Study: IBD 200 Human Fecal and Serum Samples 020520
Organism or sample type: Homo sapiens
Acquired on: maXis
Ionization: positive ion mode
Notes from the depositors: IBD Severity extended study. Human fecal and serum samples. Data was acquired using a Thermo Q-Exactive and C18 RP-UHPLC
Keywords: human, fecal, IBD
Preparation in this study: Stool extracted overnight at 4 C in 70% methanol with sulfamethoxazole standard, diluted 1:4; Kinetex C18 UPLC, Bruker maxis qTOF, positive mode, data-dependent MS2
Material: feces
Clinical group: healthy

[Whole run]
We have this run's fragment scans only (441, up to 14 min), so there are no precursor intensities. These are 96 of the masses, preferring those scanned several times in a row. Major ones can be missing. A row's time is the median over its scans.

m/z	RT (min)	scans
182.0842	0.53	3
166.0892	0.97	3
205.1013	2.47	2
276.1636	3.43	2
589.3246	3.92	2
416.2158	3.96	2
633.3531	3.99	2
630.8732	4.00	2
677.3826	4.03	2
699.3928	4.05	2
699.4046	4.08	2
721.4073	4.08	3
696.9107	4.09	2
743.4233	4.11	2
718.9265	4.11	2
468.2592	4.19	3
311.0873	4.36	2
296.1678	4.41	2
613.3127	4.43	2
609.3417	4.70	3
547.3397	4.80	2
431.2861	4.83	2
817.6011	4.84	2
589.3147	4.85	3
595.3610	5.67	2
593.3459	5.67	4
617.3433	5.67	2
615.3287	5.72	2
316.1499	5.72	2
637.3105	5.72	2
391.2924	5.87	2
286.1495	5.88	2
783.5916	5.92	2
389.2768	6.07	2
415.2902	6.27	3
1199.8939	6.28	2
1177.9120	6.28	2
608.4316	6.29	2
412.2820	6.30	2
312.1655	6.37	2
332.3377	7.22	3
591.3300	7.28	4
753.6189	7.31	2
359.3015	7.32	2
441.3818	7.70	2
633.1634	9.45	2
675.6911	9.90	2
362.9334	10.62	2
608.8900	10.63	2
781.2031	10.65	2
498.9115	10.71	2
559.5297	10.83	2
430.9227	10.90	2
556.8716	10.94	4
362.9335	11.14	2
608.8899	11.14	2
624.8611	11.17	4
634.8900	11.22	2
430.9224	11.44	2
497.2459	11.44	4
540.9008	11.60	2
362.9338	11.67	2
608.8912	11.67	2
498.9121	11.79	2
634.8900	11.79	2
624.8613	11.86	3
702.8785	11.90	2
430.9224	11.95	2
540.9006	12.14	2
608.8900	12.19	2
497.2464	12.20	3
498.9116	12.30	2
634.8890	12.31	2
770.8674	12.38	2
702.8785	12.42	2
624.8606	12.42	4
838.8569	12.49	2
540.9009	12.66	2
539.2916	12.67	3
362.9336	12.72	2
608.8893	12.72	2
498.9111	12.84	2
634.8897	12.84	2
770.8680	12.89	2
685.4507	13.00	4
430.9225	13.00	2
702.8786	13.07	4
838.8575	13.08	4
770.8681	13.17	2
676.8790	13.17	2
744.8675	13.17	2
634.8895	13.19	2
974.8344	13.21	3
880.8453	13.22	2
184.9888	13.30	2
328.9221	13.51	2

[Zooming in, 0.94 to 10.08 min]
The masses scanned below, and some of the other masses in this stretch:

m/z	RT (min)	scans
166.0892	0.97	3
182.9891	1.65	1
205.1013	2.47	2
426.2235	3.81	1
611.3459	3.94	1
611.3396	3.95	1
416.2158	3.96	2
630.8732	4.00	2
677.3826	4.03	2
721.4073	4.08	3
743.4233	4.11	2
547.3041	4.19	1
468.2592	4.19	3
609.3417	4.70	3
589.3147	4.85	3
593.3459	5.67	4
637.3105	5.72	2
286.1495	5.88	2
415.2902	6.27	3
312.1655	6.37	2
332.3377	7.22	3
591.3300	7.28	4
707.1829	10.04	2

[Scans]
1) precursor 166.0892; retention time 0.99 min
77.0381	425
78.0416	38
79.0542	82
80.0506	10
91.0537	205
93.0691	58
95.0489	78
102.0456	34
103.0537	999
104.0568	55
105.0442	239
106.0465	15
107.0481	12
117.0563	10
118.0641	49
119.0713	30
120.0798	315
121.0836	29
[M+H]+ of C9H11NO2; a weak lead is Phenylalanine, NC(Cc1ccccc1)C(=O)O or something close to it. Estimated probability 0.51.
Fragment ions: 120.0798 C8H10N+ loss of CH2O2; 118.0641 C8H8N+ loss of CH4O2; 103.0537 C8H7+ loss of CH5NO2; 95.0489 C6H7O+ loss of C3H5NO; 93.0691 C7H9+ loss of C2H3NO2; 91.0537 C7H7+ loss of C2H5NO2; 79.0542 C6H7+ loss of C3H5NO2; 77.0381 C6H5+ loss of C3H7NO2
Ranked candidates for C9H11NO2 [M+H]+: Phenylalanine, NC(Cc1ccccc1)C(=O)O 0.34; other 0.66

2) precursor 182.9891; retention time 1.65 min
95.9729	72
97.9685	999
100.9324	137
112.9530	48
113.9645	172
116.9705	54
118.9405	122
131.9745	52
Reads as inorganic or metal-containing ion. Estimated probability 0.80.

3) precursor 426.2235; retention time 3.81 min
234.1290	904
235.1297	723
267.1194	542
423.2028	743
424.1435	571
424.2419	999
Best ion formula, uncertain: C25H32NO5+. Another ion of the same compound would help confirm this.

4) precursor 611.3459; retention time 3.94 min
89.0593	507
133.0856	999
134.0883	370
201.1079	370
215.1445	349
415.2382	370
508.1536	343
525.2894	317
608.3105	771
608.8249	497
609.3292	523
Best ion formula, uncertain: C33H47N4O7+. A better scan would help confirm this.

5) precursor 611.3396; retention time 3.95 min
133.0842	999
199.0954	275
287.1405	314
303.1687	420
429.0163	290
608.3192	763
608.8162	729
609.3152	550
Best ion formula, uncertain: C33H47N4O7+. A better scan would help confirm this.

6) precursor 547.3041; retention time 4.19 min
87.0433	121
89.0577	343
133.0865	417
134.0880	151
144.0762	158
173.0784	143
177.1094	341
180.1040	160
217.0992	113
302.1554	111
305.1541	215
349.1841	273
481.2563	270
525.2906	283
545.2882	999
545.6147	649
Best ion formula, uncertain: C26H47N2O8S+. This spectrum alone may not be enough to confirm it.

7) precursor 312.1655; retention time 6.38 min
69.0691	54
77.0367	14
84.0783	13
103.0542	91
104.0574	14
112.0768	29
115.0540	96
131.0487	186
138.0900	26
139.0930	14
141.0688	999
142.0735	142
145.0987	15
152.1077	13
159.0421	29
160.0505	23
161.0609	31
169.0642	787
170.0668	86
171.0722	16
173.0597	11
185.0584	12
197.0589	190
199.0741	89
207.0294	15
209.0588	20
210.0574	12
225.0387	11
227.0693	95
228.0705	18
Best ion formula, uncertain: C16H26NO3S+. Estimated probability 0.63.
Fragment ions: 169.0642 C12H9O+; 141.0688 C11H9+; 131.0487 C9H7O+; 115.0540 C9H7+; 103.0542 C8H7+; 69.0691 C5H9+

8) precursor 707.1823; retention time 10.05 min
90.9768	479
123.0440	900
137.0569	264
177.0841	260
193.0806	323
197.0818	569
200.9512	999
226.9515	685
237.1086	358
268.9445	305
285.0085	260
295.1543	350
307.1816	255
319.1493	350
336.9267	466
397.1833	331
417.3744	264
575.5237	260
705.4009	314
Best ion formula, uncertain: C30H36NaO18+. Another ion of the same compound would help confirm this. Estimated probability 0.90.
Fragment ions: 237.1086 C11H18NaO4+; 197.0818 C10H13O4+; 137.0569 C6H10NaO2+; 123.0440 C7H7O2+

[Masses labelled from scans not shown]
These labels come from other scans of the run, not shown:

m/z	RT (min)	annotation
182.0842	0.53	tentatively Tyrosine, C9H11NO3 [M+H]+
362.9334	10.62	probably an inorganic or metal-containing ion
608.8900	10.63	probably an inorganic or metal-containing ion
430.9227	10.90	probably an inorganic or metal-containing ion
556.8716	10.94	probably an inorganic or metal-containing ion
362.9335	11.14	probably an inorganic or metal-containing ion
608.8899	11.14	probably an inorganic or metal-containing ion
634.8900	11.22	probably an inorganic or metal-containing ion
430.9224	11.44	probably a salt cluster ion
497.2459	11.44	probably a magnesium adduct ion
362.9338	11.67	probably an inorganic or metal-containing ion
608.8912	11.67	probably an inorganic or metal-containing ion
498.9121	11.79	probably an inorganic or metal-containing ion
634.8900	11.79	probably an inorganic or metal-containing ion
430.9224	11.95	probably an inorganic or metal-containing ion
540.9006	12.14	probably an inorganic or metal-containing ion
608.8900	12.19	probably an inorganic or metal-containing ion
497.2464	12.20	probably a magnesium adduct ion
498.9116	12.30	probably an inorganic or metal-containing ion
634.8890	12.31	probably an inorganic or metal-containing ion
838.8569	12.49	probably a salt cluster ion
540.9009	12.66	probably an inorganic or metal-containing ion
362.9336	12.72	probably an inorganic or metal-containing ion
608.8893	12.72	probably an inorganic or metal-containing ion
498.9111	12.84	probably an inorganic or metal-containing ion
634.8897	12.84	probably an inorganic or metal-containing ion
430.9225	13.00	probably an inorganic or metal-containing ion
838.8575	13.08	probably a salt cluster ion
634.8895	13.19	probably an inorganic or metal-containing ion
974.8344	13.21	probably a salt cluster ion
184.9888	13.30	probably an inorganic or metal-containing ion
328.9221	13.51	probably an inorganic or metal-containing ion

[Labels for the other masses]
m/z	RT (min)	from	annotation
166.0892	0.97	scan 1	tentatively Phenylalanine or an isomer, C9H11NO2 [M+H]+
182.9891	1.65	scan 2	probably an inorganic or metal-containing ion
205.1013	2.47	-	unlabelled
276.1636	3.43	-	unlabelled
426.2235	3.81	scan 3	tentatively C25H32NO5+, in a PEG-type series, so probably a contaminant
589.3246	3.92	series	likely a PEG-type polymer or detergent, one of a series 44.026 Da apart in neutral mass
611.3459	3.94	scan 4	tentatively C33H47N4O7+
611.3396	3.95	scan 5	tentatively C33H47N4O7+
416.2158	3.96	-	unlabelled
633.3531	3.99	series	likely a PEG-type polymer or detergent, one of a series 44.026 Da apart in neutral mass
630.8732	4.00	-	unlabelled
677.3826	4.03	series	likely a PEG-type polymer or detergent, one of a series 44.026 Da apart in neutral mass
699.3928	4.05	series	likely a PEG-type polymer or detergent, one of a series 44.026 Da apart in neutral mass
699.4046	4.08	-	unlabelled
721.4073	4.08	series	likely a PEG-type polymer or detergent, one of a series 44.026 Da apart in neutral mass
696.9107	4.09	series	likely a PEG-type polymer or detergent, one of a series 44.026 Da apart in neutral mass
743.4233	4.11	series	likely a PEG-type polymer or detergent, one of a series 44.026 Da apart in neutral mass
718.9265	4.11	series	likely a PEG-type polymer or detergent, one of a series 44.026 Da apart in neutral mass
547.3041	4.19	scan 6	tentatively C26H47N2O8S+
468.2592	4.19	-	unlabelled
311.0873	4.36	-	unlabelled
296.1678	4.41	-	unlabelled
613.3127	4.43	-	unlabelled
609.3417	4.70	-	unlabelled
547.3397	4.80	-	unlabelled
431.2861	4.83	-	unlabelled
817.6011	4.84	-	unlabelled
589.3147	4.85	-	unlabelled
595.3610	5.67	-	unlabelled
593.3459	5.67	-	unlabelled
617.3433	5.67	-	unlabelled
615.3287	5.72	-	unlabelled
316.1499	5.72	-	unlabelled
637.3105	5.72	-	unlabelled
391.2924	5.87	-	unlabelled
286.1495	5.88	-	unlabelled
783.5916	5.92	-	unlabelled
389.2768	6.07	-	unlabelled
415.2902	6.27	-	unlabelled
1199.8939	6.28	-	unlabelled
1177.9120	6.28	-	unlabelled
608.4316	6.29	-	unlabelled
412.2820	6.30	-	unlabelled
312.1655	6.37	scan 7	tentatively C16H26NO3S+
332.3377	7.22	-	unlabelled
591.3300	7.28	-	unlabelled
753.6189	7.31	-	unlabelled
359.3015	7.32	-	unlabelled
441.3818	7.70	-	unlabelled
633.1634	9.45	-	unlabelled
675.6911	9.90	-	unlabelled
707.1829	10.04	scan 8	tentatively C30H36NaO18+
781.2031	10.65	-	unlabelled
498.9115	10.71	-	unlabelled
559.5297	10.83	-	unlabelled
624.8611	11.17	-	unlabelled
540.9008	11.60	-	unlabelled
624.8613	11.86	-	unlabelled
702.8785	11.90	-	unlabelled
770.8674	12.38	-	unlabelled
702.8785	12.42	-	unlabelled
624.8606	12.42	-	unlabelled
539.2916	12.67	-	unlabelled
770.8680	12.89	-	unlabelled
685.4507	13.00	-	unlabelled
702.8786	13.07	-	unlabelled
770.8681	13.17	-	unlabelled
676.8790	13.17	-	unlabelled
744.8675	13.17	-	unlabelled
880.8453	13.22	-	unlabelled